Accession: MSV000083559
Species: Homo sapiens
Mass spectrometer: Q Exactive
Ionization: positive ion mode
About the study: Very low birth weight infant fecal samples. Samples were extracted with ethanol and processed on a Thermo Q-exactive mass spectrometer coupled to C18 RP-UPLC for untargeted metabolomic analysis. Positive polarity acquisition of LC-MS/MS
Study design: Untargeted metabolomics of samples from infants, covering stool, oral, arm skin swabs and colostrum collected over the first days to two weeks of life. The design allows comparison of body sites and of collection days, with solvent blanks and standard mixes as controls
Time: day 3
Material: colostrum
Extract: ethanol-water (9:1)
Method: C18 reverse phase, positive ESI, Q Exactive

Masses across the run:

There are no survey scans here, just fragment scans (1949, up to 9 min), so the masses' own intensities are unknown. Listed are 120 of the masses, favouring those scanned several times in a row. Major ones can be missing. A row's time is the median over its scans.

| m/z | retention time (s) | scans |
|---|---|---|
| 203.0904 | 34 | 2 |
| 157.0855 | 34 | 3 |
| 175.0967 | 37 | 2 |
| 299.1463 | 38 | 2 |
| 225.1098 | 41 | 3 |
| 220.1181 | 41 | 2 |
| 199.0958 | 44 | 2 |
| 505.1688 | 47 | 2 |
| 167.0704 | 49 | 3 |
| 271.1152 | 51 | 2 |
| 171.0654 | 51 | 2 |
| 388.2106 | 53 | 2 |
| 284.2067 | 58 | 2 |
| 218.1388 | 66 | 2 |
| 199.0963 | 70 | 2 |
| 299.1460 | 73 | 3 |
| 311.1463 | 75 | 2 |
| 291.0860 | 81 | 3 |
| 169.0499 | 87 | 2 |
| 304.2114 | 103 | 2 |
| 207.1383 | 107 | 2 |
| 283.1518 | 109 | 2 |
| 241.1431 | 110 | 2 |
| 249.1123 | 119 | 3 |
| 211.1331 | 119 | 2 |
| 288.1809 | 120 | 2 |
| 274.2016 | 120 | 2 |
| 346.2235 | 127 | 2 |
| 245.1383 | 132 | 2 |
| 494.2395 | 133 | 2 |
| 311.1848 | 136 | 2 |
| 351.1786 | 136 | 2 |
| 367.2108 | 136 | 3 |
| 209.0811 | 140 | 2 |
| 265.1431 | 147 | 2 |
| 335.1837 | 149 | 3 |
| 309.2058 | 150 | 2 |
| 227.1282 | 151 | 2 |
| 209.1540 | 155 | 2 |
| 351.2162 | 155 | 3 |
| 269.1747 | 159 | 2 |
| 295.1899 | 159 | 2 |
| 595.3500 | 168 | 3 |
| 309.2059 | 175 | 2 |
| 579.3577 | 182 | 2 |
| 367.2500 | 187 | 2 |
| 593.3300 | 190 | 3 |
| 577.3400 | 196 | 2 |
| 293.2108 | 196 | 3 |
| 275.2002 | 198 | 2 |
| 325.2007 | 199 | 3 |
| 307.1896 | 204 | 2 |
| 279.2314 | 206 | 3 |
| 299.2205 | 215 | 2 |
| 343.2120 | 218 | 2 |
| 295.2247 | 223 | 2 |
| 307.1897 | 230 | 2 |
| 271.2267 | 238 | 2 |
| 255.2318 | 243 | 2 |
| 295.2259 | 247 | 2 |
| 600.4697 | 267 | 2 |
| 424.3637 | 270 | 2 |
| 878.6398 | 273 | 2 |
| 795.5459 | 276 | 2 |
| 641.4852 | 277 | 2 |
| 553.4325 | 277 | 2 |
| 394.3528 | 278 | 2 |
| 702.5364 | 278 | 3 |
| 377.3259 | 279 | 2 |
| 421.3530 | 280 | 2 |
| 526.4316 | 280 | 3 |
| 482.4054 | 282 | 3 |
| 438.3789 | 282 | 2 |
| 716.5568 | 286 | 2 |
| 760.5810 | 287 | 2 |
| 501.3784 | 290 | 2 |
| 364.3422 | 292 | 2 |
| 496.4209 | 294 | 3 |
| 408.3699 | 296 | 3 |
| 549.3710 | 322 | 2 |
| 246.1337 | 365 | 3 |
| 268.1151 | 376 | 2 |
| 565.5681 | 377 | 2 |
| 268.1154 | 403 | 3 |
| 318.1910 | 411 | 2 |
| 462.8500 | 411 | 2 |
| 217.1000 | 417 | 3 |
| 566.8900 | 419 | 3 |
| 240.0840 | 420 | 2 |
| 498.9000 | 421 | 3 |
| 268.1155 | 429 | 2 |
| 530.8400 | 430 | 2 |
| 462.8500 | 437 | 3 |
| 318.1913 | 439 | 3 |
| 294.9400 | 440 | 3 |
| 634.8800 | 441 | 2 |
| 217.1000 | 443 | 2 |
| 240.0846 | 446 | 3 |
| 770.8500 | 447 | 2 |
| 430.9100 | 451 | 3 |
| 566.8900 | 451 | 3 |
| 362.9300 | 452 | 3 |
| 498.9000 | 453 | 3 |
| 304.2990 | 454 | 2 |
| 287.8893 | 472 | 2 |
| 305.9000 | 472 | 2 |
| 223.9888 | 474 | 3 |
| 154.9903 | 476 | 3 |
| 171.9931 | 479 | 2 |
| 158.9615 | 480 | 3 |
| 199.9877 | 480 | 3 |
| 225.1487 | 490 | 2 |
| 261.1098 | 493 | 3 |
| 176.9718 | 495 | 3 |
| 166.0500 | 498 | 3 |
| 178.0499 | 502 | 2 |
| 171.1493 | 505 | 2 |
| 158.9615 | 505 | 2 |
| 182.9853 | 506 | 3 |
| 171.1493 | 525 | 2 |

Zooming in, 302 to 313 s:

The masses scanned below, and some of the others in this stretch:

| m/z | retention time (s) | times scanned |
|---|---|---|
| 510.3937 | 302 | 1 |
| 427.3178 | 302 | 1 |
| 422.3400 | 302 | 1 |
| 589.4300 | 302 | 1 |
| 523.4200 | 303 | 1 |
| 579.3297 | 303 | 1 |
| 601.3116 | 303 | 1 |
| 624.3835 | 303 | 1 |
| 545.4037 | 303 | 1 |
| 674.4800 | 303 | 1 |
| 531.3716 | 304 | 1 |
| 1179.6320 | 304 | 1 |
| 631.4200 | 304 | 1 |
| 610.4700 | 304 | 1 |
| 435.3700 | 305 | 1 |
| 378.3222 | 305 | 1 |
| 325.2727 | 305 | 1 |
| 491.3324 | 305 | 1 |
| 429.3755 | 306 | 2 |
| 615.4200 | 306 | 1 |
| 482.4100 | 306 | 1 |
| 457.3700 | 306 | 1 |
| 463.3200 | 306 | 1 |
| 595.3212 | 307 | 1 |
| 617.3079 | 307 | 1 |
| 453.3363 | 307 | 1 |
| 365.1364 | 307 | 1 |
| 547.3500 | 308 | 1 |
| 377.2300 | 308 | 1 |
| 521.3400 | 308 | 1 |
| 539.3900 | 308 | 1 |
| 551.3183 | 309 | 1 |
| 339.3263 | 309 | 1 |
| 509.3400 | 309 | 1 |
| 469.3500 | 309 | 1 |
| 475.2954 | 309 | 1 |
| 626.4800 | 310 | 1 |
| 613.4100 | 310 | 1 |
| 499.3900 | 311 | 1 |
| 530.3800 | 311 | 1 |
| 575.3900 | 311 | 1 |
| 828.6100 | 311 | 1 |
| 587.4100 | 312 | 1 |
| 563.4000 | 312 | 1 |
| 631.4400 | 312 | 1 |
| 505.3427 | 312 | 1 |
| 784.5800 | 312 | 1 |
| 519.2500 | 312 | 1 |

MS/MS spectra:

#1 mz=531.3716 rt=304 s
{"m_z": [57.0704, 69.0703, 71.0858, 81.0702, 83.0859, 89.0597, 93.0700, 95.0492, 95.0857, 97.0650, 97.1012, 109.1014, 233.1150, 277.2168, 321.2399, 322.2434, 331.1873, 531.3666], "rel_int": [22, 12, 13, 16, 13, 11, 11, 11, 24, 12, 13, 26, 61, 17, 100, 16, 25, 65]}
Small ions: 109.1014 C8H13+, 97.1012 C7H13+, 95.0857 C7H11+, 93.0700 C7H9+, 89.0597 C4H9O2+, 83.0859 C6H11+, 81.0702 C6H9+, 71.0858 C5H11+, 69.0703 C5H9+, 57.0704 C4H9+.

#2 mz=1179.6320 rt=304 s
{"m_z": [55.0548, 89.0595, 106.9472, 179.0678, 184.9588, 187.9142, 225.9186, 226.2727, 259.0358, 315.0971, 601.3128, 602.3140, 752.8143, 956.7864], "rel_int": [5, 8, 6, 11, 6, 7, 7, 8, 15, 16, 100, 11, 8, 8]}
Ion formula C56H102NaO20P2+; adduct and structure open. This ion alone may not settle the call. Much of the strong signal is not assigned to this ion.

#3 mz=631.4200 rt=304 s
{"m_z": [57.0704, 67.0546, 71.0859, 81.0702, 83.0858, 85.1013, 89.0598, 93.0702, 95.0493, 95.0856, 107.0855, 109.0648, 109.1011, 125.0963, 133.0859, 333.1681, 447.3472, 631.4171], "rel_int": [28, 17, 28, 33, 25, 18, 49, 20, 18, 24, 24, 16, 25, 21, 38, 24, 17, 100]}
Ranked ion formulas (unconfirmed): C37H59O8+ 0.34. Small ions: 109.1011 C8H13+, 107.0855 C8H11+, 95.0856 C7H11+, 93.0702 C7H9+, 89.0598 C4H9O2+, 85.1013 C6H13+, 83.0858 C6H11+, 81.0702 C6H9+, 71.0859 C5H11+, 67.0546 C5H7+, 57.0704 C4H9+.

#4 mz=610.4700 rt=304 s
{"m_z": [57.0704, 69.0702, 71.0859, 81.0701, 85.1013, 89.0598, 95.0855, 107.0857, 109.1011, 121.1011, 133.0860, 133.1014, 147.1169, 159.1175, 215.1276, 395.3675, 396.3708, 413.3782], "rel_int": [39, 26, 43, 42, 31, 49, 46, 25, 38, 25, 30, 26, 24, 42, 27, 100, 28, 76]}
Best ion formula, uncertain: C35H64NO7+.
Fragment ions: 57.0704 C4H9+ | 69.0702 C5H9+ | 71.0859 C5H11+ | 81.0701 C6H9+ | 85.1013 C6H13+ | 95.0855 C7H11+ | 107.0857 C8H11+ | 109.1011 C8H13+ | 147.1169 C11H15+ | 159.1175 C12H15+ | 215.1276 C11H19O4+ | 413.3782 C29H49O+

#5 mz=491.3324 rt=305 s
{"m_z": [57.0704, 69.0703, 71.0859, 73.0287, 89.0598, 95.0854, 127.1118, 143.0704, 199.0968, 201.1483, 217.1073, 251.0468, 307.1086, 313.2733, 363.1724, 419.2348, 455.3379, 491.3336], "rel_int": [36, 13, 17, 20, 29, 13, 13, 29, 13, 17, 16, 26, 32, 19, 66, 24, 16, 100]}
Best ion formula, uncertain: C27H48NaO6+. This ion alone may not settle the call.
Fragment ions: 57.0704 C4H9+ | 69.0703 C5H9+ | 71.0859 C5H11+ | 73.0287 C3H5O2+ | 95.0854 C7H11+ | 127.1118 C8H15O+ | 143.0704 C7H11O3+ | 199.0968 C10H15O4+ | 201.1483 C11H21O3+ | 217.1073 C10H17O5+ | 313.2733 C19H37O3+ | 491.3336 precursor

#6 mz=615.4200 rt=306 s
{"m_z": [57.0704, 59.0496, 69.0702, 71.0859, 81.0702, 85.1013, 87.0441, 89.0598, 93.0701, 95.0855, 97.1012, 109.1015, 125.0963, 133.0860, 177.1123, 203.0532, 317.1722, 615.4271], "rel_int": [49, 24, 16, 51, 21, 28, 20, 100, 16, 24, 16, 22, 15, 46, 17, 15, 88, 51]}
Likely formula C35H60O7 ([M+Na]+, ion C35H60NaO7+).
Fragment ions: 57.0704 C4H9+ | 59.0496 C3H7O+ | 69.0702 C5H9+ | 71.0859 C5H11+ | 81.0702 C6H9+ | 85.1013 C6H13+ | 87.0441 C4H7O2+ | 93.0701 C7H9+ | 95.0855 C7H11+ | 97.1012 C7H13+ | 109.1015 C8H13+ | 203.0532 C6H12NaO6+ | 317.1722 C17H26NaO4+ | 615.4271 precursor

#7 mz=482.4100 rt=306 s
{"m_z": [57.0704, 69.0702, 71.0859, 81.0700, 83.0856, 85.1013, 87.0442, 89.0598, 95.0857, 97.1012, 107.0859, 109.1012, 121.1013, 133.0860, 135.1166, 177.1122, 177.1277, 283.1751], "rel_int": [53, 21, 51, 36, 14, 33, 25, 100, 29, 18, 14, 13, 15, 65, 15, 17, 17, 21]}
Small ions: 135.1166 C10H15+, 109.1012 C8H13+, 107.0859 C8H11+, 97.1012 C7H13+, 95.0857 C7H11+, 89.0598 C4H9O2+, 87.0442 C4H7O2+, 85.1013 C6H13+, 83.0856 C6H11+, 81.0700 C6H9+, 71.0859 C5H11+, 69.0702 C5H9+, 57.0704 C4H9+.

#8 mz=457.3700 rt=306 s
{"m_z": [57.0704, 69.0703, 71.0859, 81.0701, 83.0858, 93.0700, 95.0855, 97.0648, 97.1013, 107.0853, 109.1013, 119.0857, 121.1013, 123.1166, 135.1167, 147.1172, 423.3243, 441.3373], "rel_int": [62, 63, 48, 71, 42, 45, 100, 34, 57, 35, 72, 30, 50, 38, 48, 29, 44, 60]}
Best ion formula, uncertain: C30H49O3+.
Fragment ions: 57.0704 C4H9+ | 69.0703 C5H9+ | 71.0859 C5H11+ | 81.0701 C6H9+ | 83.0858 C6H11+ | 93.0700 C7H9+ | 95.0855 C7H11+ | 97.0648 C6H9O+ | 97.1013 C7H13+ | 107.0853 C8H11+ | 109.1013 C8H13+ | 119.0857 C9H11+ | 123.1166 C9H15+ | 135.1167 C10H15+ | 147.1172 C11H15+ | 423.3243 C29H43O2+ | 441.3373 C29H45O3+

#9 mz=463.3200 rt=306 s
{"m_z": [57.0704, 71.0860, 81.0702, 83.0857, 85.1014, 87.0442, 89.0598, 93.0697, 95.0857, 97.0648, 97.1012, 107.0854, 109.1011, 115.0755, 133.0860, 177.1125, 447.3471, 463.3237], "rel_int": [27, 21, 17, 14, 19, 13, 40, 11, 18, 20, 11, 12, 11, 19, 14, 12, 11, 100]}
Ranked ion formulas (unconfirmed): C23H47N2O5S+ 0.11; C24H48O6P+ 0.10. Small ions: 109.1011 C8H13+, 107.0854 C8H11+, 97.1012 C7H13+, 95.0857 C7H11+, 93.0697 C7H9+, 89.0598 C4H9O2+, 87.0442 C4H7O2+, 85.1014 C6H13+, 83.0857 C6H11+, 81.0702 C6H9+, 71.0860 C5H11+, 57.0704 C4H9+.

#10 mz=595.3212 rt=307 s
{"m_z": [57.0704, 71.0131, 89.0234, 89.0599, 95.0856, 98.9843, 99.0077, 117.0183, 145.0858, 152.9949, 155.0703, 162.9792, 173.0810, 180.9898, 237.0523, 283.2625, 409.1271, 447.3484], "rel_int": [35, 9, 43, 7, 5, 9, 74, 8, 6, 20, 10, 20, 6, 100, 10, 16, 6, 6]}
Best ion formula, uncertain: C28H52O11P+.
Fragment ions: 57.0704 C4H9+ | 71.0131 C3H3O2+ | 89.0234 C3H5O3+ | 89.0599 C4H9O2+ | 95.0856 C7H11+ | 98.9843 H4O4P+ | 99.0077 C4H3O3+ | 117.0183 C4H5O4+ | 145.0858 C7H13O3+ | 152.9949 C3H6O5P+ | 155.0703 C8H11O3+ | 162.9792 C4H4O5P+ | 173.0810 C8H13O4+ | 180.9898 C4H6O6P+ | 237.0523 C8H14O6P+ | 283.2625 C18H35O2+ | 409.1271 C16H26O10P+

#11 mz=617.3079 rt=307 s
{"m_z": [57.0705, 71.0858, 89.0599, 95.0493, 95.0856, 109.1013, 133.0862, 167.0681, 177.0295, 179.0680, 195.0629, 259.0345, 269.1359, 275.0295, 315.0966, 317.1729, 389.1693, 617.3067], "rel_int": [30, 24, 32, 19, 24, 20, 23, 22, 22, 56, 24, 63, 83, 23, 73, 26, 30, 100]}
Small ions: 109.1013 C8H13+, 95.0856 C7H11+, 89.0599 C4H9O2+, 71.0858 C5H11+, 57.0705 C4H9+.

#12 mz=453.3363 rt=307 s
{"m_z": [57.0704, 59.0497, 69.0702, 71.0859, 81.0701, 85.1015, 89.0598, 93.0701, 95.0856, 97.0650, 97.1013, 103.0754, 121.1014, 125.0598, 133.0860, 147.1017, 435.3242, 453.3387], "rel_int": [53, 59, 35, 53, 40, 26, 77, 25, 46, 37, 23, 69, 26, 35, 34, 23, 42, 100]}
Ion formula C30H45O3+; adduct and structure open. A better scan would help confirm this.
Fragment ions: 57.0704 C4H9+ | 59.0497 C3H7O+ | 69.0702 C5H9+ | 71.0859 C5H11+ | 81.0701 C6H9+ | 85.1015 C6H13+ | 93.0701 C7H9+ | 95.0856 C7H11+ | 97.0650 C6H9O+ | 97.1013 C7H13+ | 103.0754 C5H11O2+ | 125.0598 C7H9O2+ | 147.1017 C7H15O3+ | 435.3242 C30H43O2+ | 453.3387 precursor

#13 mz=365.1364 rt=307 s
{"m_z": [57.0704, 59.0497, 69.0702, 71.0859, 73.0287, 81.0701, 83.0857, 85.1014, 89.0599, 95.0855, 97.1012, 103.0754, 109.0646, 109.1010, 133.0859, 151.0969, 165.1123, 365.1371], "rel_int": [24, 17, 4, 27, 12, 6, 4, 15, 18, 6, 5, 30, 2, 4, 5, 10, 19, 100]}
Ranked ion formulas (unconfirmed): C15H26O8P+ 0.36; C22H21O5+ 0.11; C20H22NaO5+ 0.10. Small ions: 109.1010 C8H13+, 97.1012 C7H13+, 95.0855 C7H11+, 89.0599 C4H9O2+, 85.1014 C6H13+, 83.0857 C6H11+, 81.0701 C6H9+, 73.0287 C3H5O2+, 71.0859 C5H11+, 69.0702 C5H9+, 59.0497 C3H7O+, 57.0704 C4H9+.

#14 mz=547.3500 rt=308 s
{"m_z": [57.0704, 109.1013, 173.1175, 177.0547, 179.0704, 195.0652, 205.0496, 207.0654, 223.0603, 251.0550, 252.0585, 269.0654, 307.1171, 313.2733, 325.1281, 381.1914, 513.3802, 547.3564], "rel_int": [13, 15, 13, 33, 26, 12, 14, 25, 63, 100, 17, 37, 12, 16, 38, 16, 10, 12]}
Small ions: 109.1013 C8H13+, 57.0704 C4H9+.

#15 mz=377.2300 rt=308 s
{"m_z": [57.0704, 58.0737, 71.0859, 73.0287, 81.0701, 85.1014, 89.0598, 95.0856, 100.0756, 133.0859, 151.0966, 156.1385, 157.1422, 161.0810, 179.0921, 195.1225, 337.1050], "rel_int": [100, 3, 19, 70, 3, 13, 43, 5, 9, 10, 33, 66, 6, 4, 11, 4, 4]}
Small ions: 89.0598 C4H9O2+, 85.1014 C6H13+, 73.0287 C3H5O2+, 71.0859 C5H11+, 57.0704 C4H9+.

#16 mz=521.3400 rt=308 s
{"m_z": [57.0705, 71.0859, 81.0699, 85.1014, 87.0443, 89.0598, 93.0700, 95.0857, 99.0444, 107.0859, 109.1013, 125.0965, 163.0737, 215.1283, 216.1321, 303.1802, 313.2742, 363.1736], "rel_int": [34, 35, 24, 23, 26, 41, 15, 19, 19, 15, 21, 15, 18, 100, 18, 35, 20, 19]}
Small ions: 109.1013 C8H13+, 107.0859 C8H11+, 95.0857 C7H11+, 93.0700 C7H9+, 89.0598 C4H9O2+, 87.0443 C4H7O2+, 85.1014 C6H13+, 81.0699 C6H9+, 71.0859 C5H11+, 57.0705 C4H9+.

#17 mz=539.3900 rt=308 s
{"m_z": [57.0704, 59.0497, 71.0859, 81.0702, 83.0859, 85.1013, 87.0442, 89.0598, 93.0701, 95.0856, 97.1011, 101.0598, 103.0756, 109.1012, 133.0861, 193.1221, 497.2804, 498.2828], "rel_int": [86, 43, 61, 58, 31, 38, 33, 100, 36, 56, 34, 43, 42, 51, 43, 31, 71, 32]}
Small ions: 109.1012 C8H13+, 97.1011 C7H13+, 95.0856 C7H11+, 93.0701 C7H9+, 89.0598 C4H9O2+, 87.0442 C4H7O2+, 85.1013 C6H13+, 83.0859 C6H11+, 81.0702 C6H9+, 71.0859 C5H11+, 59.0497 C3H7O+, 57.0704 C4H9+.

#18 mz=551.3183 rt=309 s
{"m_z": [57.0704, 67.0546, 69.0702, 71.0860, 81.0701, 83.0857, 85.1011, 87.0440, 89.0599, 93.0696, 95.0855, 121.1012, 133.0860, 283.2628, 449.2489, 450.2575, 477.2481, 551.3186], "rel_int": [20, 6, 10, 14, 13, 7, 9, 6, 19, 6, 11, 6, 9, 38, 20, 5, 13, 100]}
Likely formula C28H48O9 ([M+Na]+, ion C28H48NaO9+).
Fragment ions: 57.0704 C4H9+ | 67.0546 C5H7+ | 69.0702 C5H9+ | 71.0860 C5H11+ | 81.0701 C6H9+ | 83.0857 C6H11+ | 85.1011 C6H13+ | 87.0440 C4H7O2+ | 89.0599 C4H9O2+ | 93.0696 C7H9+ | 95.0855 C7H11+ | 283.2628 C18H35O2+ | 449.2489 C23H38NaO7+ | 450.2575 C23H39NaO7+• | 477.2481 C24H38NaO8+ | 551.3186 precursor

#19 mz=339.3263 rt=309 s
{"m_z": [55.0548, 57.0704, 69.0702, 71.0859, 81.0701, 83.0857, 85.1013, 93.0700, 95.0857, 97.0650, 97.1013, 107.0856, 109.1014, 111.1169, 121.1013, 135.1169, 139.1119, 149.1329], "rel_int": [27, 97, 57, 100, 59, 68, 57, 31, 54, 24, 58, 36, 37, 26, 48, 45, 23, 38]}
Likely formula C22H44O3 ([M+H-H2O]+, ion C22H43O2+).
Fragment ions: 55.0548 C4H7+ | 57.0704 C4H9+ | 69.0702 C5H9+ | 71.0859 C5H11+ | 81.0701 C6H9+ | 83.0857 C6H11+ | 85.1013 C6H13+ | 93.0700 C7H9+ | 95.0857 C7H11+ | 97.0650 C6H9O+ | 97.1013 C7H13+ | 107.0856 C8H11+ | 109.1014 C8H13+ | 111.1169 C8H15+ | 135.1169 C10H15+ | 139.1119 C9H15O+ | 149.1329 C11H17+

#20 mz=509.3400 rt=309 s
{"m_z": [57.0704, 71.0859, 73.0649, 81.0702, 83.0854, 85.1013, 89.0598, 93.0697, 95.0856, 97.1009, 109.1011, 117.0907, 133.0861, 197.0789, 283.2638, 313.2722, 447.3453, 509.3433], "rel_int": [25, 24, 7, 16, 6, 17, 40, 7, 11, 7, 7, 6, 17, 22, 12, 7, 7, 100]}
Small ions: 109.1011 C8H13+, 97.1009 C7H13+, 95.0856 C7H11+, 93.0697 C7H9+, 89.0598 C4H9O2+, 85.1013 C6H13+, 83.0854 C6H11+, 81.0702 C6H9+, 71.0859 C5H11+, 57.0704 C4H9+.

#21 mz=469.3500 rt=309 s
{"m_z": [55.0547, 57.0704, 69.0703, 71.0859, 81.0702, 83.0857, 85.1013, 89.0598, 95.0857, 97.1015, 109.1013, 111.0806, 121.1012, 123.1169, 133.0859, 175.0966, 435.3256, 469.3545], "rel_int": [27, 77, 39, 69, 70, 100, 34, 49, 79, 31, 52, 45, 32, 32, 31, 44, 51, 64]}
Best ion formula, uncertain: C27H49O6+. A better scan would help confirm this.
Fragment ions: 55.0547 C4H7+ | 57.0704 C4H9+ | 69.0703 C5H9+ | 71.0859 C5H11+ | 81.0702 C6H9+ | 83.0857 C6H11+ | 85.1013 C6H13+ | 95.0857 C7H11+ | 97.1015 C7H13+ | 109.1013 C8H13+ | 111.0806 C7H11O+ | 123.1169 C9H15+ | 175.0966 C8H15O4+ | 469.3545 precursor

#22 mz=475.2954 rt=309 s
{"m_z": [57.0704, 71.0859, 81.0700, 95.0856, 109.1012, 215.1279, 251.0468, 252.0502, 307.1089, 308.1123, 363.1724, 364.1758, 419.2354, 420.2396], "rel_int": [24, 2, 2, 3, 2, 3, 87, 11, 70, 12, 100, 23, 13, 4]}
Likely formula C28H43O4P ([M+H]+, ion C28H44O4P+). Likely class: Organic phosphoric acids and derivatives.
Fragment ions: 57.0704 C4H9+ | 251.0468 C12H12O4P+ | 307.1089 C16H20O4P+ | 363.1724 C20H28O4P+ | 419.2354 C24H36O4P+

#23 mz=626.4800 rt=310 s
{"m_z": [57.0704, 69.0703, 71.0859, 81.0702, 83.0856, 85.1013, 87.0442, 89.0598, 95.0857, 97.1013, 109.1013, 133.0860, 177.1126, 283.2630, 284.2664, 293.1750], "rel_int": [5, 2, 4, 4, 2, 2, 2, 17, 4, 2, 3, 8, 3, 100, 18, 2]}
[M+NH4]+ of C32H64O10; probably CCCCCCCCCCCCCCCC(=O)OCCOCCOCCOCCOCCOCCOCCOCCO or a near isomer.
Fragment ions: 57.0704 C4H9+ | 71.0859 C5H11+ | 81.0702 C6H9+ | 89.0598 C4H9O2+ | 283.2630 C18H35O2+

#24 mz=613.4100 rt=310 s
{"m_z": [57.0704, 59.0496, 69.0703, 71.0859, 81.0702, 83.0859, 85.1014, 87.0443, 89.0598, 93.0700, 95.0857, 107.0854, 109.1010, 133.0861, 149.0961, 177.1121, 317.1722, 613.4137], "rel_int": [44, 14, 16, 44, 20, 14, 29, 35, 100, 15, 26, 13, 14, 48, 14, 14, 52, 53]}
Small ions: 109.1010 C8H13+, 107.0854 C8H11+, 95.0857 C7H11+, 93.0700 C7H9+, 89.0598 C4H9O2+, 87.0443 C4H7O2+, 85.1014 C6H13+, 83.0859 C6H11+, 81.0702 C6H9+, 71.0859 C5H11+, 69.0703 C5H9+, 59.0496 C3H7O+, 57.0704 C4H9+.

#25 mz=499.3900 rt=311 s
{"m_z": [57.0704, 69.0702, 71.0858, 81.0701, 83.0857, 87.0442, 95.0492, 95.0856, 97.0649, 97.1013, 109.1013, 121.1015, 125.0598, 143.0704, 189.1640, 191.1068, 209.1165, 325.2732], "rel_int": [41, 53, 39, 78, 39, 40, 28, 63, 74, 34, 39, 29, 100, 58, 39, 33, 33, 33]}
Ranked ion formulas (unconfirmed): C31H51N2O3+ 0.42; C29H56O4P+ 0.15. Small ions: 109.1013 C8H13+, 97.1013 C7H13+, 95.0856 C7H11+, 87.0442 C4H7O2+, 83.0857 C6H11+, 81.0701 C6H9+, 71.0858 C5H11+, 69.0702 C5H9+, 57.0704 C4H9+.

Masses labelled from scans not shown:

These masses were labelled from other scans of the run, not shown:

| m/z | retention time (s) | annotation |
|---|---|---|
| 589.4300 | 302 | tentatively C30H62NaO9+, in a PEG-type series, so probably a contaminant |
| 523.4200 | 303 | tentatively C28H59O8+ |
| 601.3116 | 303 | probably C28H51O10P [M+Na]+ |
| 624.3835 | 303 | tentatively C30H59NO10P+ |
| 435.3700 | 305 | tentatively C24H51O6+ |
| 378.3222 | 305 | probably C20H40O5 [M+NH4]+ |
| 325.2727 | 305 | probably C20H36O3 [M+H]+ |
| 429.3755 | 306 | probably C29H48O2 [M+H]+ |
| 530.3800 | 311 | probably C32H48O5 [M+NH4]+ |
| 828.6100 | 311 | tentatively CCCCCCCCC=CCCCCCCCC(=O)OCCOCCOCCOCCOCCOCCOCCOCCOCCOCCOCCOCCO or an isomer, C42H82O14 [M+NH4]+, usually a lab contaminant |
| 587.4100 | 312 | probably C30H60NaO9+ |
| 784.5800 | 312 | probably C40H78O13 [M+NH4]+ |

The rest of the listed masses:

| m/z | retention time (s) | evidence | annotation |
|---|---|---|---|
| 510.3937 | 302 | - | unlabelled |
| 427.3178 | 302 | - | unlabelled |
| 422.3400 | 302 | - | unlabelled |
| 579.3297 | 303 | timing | probably [M+H]+ of the molecule that gives 601.3116 (C28H51O10P) |
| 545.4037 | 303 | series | likely a PEG-type polymer or detergent, in a series with steps of C2H4O |
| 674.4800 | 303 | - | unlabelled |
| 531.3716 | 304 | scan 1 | unlabelled |
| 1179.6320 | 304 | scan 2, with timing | probably [2M+Na]+ of the molecule that gives 601.3116 (C28H51O10P) |
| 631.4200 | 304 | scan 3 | unlabelled |
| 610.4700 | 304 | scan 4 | tentatively C35H64NO7+ |
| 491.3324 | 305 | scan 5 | tentatively C27H48NaO6+ |
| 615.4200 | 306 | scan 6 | probably C35H60O7 [M+Na]+ |
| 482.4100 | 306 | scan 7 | unlabelled |
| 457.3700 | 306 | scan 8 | tentatively C30H49O3+ |
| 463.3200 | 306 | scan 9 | unlabelled |
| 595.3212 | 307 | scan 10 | tentatively C28H52O11P+ |
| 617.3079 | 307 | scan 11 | unlabelled |
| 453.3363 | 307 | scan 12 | probably C30H45O3+ |
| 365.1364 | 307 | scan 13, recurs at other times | unlabelled (perhaps background, or a peak's tail) |
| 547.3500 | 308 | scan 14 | unlabelled |
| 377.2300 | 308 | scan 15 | unlabelled |
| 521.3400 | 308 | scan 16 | unlabelled |
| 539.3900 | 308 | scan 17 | unlabelled |
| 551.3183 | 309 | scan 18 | probably C28H48O9 [M+Na]+ |
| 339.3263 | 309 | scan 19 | probably C22H44O3 [M+H-H2O]+ |
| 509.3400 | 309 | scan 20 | unlabelled |
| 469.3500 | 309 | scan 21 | tentatively C27H49O6+ |
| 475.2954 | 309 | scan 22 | probably C28H43O4P [M+H]+ |
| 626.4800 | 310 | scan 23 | likely CCCCCCCCCCCCCCCC(=O)OCCOCCOCCOCCOCCOCCOCCOCCO or an isomer, C32H64O10 [M+NH4]+, usually a lab contaminant |
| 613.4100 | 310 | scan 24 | unlabelled |
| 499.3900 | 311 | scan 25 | unlabelled |
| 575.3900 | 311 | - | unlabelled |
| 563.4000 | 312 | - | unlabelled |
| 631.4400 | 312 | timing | probably [M+Na]+ of the molecule that gives 626.4800 (C32H64O10), usually a lab contaminant |
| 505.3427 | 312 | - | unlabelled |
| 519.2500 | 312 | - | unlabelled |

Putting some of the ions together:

- At 303 s, 3 masses probably come from one molecule, C28H51O10P: 601.3116 [M+Na]+, 579.3297 [M+H]+ and 1179.6320 [2M+Na]+.
- At 310 s, 2 masses probably come from one molecule, likely CCCCCCCCCCCCCCCC(=O)OCCOCCOCCOCCOCCOCCOCCOCCO or an isomer (C32H64O10), usually a lab contaminant: 626.4800 [M+NH4]+ and 631.4400 [M+Na]+.